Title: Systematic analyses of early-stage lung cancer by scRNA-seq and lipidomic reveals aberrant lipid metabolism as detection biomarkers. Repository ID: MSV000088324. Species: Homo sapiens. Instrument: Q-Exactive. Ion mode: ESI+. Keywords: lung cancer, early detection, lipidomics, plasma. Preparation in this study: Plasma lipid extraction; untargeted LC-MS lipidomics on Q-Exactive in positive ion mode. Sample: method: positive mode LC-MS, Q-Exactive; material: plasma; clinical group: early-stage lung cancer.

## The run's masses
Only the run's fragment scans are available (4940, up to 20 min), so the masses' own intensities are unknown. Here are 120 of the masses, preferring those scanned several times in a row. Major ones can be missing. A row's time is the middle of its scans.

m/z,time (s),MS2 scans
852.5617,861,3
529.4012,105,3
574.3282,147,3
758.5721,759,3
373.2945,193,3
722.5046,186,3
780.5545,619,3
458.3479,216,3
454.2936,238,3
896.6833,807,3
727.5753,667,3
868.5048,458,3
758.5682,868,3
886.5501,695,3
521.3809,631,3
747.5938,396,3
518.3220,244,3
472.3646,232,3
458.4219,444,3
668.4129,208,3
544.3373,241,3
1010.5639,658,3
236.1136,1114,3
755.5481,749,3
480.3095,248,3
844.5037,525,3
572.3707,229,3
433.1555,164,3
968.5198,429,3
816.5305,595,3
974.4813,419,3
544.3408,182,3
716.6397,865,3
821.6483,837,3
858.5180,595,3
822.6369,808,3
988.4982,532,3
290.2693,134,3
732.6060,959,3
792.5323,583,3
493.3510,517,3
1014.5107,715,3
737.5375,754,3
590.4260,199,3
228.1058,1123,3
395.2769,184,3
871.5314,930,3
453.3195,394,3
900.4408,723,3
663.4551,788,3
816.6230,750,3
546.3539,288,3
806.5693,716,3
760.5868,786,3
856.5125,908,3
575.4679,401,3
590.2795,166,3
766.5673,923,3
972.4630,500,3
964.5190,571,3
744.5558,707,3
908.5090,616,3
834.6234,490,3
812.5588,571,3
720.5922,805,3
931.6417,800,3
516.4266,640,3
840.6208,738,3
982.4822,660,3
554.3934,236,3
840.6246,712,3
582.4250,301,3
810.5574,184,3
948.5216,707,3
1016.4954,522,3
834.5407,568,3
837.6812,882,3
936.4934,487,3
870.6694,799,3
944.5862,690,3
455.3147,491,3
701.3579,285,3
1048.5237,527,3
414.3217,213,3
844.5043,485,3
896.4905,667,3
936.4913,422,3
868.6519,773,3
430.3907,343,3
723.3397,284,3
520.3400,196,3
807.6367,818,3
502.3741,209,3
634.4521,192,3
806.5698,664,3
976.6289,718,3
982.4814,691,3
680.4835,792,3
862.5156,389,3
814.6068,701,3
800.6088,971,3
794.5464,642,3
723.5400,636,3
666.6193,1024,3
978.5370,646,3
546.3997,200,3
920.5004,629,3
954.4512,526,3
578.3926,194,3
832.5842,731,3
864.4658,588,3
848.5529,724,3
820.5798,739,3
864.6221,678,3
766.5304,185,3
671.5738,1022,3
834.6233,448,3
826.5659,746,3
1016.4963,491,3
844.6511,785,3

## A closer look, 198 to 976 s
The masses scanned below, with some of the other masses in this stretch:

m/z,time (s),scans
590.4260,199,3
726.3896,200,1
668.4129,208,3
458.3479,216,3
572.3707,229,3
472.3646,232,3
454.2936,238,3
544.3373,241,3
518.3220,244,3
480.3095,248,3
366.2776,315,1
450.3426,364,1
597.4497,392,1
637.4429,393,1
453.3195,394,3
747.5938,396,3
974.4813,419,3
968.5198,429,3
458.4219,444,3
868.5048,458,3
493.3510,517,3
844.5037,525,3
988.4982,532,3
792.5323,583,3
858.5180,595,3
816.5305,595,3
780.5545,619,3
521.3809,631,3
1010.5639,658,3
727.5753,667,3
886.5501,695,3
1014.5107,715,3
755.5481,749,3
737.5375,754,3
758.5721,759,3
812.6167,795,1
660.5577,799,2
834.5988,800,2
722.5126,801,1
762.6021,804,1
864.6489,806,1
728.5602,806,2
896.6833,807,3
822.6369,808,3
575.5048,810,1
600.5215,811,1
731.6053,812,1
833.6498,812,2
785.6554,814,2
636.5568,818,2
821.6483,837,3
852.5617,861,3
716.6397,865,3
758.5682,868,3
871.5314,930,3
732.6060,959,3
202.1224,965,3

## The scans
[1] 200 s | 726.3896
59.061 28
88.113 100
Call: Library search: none. No formula scored well. Fragments with one fitting formula: 88.113 C5H14N+, 59.061 C2H7N2+.

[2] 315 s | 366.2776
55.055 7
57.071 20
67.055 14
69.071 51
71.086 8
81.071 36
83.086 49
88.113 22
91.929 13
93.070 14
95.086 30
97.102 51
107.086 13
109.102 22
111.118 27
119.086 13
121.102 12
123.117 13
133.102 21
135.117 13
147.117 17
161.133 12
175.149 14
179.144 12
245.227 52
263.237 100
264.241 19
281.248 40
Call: The ion is C19H41ClNO3+. Another ion of the same compound would help confirm this.
Peaks: 55.055 C4H7+; 57.071 C4H9+; 67.055 C5H7+; 69.071 C5H9+; 71.086 C5H11+; 81.071 C6H9+; 83.086 C6H11+; 93.070 C7H9+; 95.086 C7H11+; 97.102 C7H13+; 107.086 C8H11+; 109.102 C8H13+; 111.118 C8H15+; 119.086 C9H11+; 121.102 C9H13+; 123.117 C9H15+; 133.102 C10H13+; 135.117 C10H15+; 147.117 C11H15+; 161.133 C12H17+; 175.149 C13H19+; 179.144 C12H19O+

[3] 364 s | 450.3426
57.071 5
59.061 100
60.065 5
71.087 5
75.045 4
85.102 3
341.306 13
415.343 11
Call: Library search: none. No formula scored well. Fragments with one fitting formula: 59.061 C2H7N2+, 57.071 C4H9+.

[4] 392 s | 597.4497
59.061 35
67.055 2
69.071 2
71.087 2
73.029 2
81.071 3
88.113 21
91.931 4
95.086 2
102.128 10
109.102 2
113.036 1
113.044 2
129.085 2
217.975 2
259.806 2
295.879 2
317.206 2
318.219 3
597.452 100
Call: Best ion formula, uncertain: C36H62NaO5+. Another ion of the same compound would help confirm this.

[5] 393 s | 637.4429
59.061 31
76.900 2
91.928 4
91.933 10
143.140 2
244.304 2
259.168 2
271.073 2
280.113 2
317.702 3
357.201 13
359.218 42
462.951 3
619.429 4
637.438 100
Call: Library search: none. Ranked ion formulas (unconfirmed): C33H62N2NaO8+ 0.12. Fragments with one fitting formula: 59.061 C2H7N2+.

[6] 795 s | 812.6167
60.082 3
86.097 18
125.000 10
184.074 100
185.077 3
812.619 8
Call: phosphatidylcholine; PC 38:3; C46H86NO8P; [M+H]+.
Peaks: 86.097 C5H12N+; 125.000 C2H6O4P+; 812.619 C46H87NO8P+ precursor

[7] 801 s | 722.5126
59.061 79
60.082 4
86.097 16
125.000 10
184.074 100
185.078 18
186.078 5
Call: Formula only (level 4): ion C41H73NO7P+; adduct uncertain.
Peaks: 60.082 C3H10N+; 86.097 C5H12N+; 125.000 C2H6O4P+

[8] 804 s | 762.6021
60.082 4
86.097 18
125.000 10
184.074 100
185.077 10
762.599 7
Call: phosphatidylcholine; PC 34:0; C42H84NO8P; [M+H]+.
Peaks: 86.097 C5H12N+; 125.000 C2H6O4P+; 762.599 C42H85NO8P+ precursor

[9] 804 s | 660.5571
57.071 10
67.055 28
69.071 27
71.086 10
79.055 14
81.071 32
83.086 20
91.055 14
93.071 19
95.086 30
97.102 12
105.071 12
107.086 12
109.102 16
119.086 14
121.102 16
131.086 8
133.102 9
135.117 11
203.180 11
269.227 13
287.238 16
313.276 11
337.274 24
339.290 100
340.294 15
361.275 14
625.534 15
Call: The ion is C41H74NO5+.
Peaks: 57.071 C4H9+; 67.055 C5H7+; 69.071 C5H9+; 71.086 C5H11+; 79.055 C6H7+; 81.071 C6H9+; 83.086 C6H11+; 91.055 C7H7+; 93.071 C7H9+; 95.086 C7H11+; 97.102 C7H13+; 105.071 C8H9+; 107.086 C8H11+; 109.102 C8H13+; 119.086 C9H11+; 121.102 C9H13+; 131.086 C10H11+; 133.102 C10H13+; 135.117 C10H15+; 203.180 C15H23+; 269.227 C20H29+; 287.238 C20H31O+; 313.276 C19H37O3+; 337.274 C21H37O3+; 339.290 C21H39O3+; 361.275 C23H37O3+

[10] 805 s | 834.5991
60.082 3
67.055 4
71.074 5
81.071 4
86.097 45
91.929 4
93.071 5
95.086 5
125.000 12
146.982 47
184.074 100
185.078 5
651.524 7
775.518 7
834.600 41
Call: Elutes with scan 6, and together they fit one molecule, C46H86NO8P, as [M+H]+ there and [M+Na]+ here. From this scan alone: [M+H]+ of PC 40:6, C48H84NO8P.
Peaks: 86.097 C5H12N+; 93.071 C7H9+; 95.086 C7H11+; 125.000 C2H6O4P+; 834.600 C48H85NO8P+ precursor

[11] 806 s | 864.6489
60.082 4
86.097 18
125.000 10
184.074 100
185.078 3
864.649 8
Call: Level 3: PC 42:5 | C50H90NO8P | [M+H]+. Sum composition; the individual chains are not resolved.
Peaks: 86.097 C5H12N+; 125.000 C2H6O4P+; 864.649 C50H91NO8P+ precursor

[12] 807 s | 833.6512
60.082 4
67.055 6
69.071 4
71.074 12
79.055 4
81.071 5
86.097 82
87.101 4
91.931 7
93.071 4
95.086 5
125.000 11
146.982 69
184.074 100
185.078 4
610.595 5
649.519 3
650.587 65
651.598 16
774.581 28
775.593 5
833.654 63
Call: The ion is C47H91N2NaO6P+.
Peaks: 67.055 C5H7+; 81.071 C6H9+; 86.097 C5H12N+; 95.086 C7H11+; 774.581 C44H82NNaO6P+; 833.654 C47H91N2NaO6P+ precursor

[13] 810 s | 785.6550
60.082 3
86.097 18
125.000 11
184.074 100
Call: Lipid: SM 40:2;O2 (C45H89N2O6P, [M+H]+).
Peaks: 86.097 C5H12N+; 125.000 C2H6O4P+

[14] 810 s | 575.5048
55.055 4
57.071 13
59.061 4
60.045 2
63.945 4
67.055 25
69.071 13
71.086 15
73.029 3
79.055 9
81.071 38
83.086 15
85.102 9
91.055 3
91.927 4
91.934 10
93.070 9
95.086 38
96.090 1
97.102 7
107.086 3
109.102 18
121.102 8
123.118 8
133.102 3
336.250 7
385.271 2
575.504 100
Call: The ion is C37H67O4+. Class: Glycerolipids.
Peaks: 55.055 C4H7+; 57.071 C4H9+; 67.055 C5H7+; 69.071 C5H9+; 71.086 C5H11+; 73.029 C3H5O2+; 79.055 C6H7+; 81.071 C6H9+; 83.086 C6H11+; 85.102 C6H13+; 91.055 C7H7+; 93.070 C7H9+; 95.086 C7H11+; 97.102 C7H13+; 107.086 C8H11+; 109.102 C8H13+; 121.102 C9H13+; 123.118 C9H15+; 133.102 C10H13+; 575.504 C37H67O4+ precursor

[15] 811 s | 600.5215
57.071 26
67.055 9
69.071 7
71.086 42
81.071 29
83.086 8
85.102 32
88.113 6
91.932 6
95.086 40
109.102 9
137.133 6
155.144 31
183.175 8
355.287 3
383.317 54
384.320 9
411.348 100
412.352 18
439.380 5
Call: triacylglycerol; TG 32:0; C35H66O6; [M+NH4]+.
Peaks: 57.071 C4H9+; 67.055 C5H7+; 69.071 C5H9+; 71.086 C5H11+; 81.071 C6H9+; 83.086 C6H11+; 85.102 C6H13+; 88.113 C5H14N+; 95.086 C7H11+; 109.102 C8H13+; 137.133 C10H17+; 155.144 C10H19O+; 183.175 C12H23O+; 383.317 C23H43O4+; 411.348 C25H47O4+; 439.380 C27H51O4+

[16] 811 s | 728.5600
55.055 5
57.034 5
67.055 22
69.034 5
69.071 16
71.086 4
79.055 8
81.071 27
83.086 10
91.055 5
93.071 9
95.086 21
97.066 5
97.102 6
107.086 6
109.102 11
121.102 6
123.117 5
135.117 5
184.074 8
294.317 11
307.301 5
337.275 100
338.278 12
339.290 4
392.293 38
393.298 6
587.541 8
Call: The ion is C41H79NO7P+.
Peaks: 55.055 C4H7+; 57.034 C3H5O+; 67.055 C5H7+; 69.034 C4H5O+; 69.071 C5H9+; 71.086 C5H11+; 79.055 C6H7+; 81.071 C6H9+; 83.086 C6H11+; 91.055 C7H7+; 93.071 C7H9+; 95.086 C7H11+; 97.066 C6H9O+; 97.102 C7H13+; 107.086 C8H11+; 109.102 C8H13+; 121.102 C9H13+; 123.117 C9H15+; 135.117 C10H15+; 294.317 C20H40N+; 307.301 C21H39O+; 337.275 C21H37O3+; 392.293 C20H43NO4P+; 587.541 C39H71O3+

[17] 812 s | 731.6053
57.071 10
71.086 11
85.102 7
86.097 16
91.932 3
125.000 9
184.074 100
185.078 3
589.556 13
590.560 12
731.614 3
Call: Lipid: SM 36:1;O2 (C41H83N2O6P, [M+H]+).
Peaks: 57.071 C4H9+; 71.086 C5H11+; 85.102 C6H13+; 86.097 C5H12N+; 125.000 C2H6O4P+; 731.614 C41H84N2O6P+ precursor

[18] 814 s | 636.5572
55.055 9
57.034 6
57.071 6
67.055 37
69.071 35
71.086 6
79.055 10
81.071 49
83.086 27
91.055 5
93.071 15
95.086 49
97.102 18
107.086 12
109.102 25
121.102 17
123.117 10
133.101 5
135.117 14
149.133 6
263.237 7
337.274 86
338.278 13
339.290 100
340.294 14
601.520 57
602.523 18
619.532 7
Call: Level 3: DG 18:1_18:2 | C39H70O5 | [M+NH4]+.
Peaks: 55.055 C4H7+; 57.034 C3H5O+; 57.071 C4H9+; 67.055 C5H7+; 69.071 C5H9+; 71.086 C5H11+; 79.055 C6H7+; 81.071 C6H9+; 83.086 C6H11+; 91.055 C7H7+; 93.071 C7H9+; 95.086 C7H11+; 97.102 C7H13+; 107.086 C8H11+; 109.102 C8H13+; 121.102 C9H13+; 123.117 C9H15+; 133.101 C10H13+; 135.117 C10H15+; 149.133 C11H17+; 263.237 C18H31O+; 337.274 C21H37O3+; 339.290 C21H39O3+; 601.520 C39H69O4+; 619.532 C39H71O5+

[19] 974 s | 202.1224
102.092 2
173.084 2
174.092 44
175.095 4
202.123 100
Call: Tentatively 6-ethoxy-2,4-dimethylquinoline, CCOc1ccc2nc(C)cc(C)c2c1 (C13H15NO, [M+H]+).
Peaks: 174.092 C11H12NO+; 202.123 C13H16NO+ precursor
Possible structures for C13H15NO [M+H]+ (probability): 66% 6-ethoxy-2,4-dimethylquinoline, CCOc1ccc2nc(C)cc(C)c2c1; 34% something else

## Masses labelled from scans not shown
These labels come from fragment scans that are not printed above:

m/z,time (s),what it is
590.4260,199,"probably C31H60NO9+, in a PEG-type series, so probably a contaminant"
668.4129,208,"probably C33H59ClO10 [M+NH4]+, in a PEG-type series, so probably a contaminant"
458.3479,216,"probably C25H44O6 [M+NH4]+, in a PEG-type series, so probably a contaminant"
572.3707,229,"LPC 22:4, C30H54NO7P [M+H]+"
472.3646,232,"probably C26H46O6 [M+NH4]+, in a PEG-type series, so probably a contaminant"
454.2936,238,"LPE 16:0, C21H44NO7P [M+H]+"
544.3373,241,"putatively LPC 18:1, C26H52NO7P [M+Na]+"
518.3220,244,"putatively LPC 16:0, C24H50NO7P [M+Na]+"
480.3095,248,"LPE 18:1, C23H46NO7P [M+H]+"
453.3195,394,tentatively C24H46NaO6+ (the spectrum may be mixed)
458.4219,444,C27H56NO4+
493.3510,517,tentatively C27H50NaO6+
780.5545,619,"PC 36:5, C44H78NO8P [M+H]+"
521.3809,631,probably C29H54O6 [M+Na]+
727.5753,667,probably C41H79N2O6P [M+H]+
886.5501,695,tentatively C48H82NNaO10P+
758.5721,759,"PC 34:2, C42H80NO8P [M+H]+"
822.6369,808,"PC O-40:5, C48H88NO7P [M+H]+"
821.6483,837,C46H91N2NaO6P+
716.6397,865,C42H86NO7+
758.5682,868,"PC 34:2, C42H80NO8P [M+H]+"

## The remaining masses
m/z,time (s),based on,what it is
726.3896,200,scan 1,no label
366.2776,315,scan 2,probably C19H41ClNO3+
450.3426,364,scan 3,no label
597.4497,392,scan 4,tentatively C36H62NaO5+
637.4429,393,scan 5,no label
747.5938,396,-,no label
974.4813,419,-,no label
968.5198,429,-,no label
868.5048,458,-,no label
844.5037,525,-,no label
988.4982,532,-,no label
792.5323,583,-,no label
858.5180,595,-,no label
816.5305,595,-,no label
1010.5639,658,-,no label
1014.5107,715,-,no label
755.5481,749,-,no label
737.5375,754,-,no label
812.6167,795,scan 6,"PC 38:3, C46H86NO8P [M+H]+"
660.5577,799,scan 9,C41H74NO5+
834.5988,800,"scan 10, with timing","PC 40:6, C48H84NO8P [M+H]+, though it may just be [M+Na]+ of the molecule that gives 812.6167 (PC 38:3)"
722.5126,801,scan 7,C41H73NO7P+
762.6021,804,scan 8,"PC 34:0, C42H84NO8P [M+H]+"
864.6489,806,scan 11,"PC 42:5, C50H90NO8P [M+H]+"
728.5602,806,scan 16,C41H79NO7P+
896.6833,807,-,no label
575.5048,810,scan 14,C37H67O4+
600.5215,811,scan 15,"TG 32:0, C35H66O6 [M+NH4]+"
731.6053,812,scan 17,"SM 36:1;O2, C41H83N2O6P [M+H]+"
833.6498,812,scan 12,C47H91N2NaO6P+
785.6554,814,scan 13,"SM 40:2;O2, C45H89N2O6P [M+H]+"
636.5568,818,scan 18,"DG 18:1_18:2, C39H70O5 [M+NH4]+"
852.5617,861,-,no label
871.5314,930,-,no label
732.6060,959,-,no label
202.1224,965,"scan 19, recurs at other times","tentatively 6-ethoxy-2,4-dimethylquinoline, C13H15NO [M+H]+ (perhaps background, or a peak's tail)"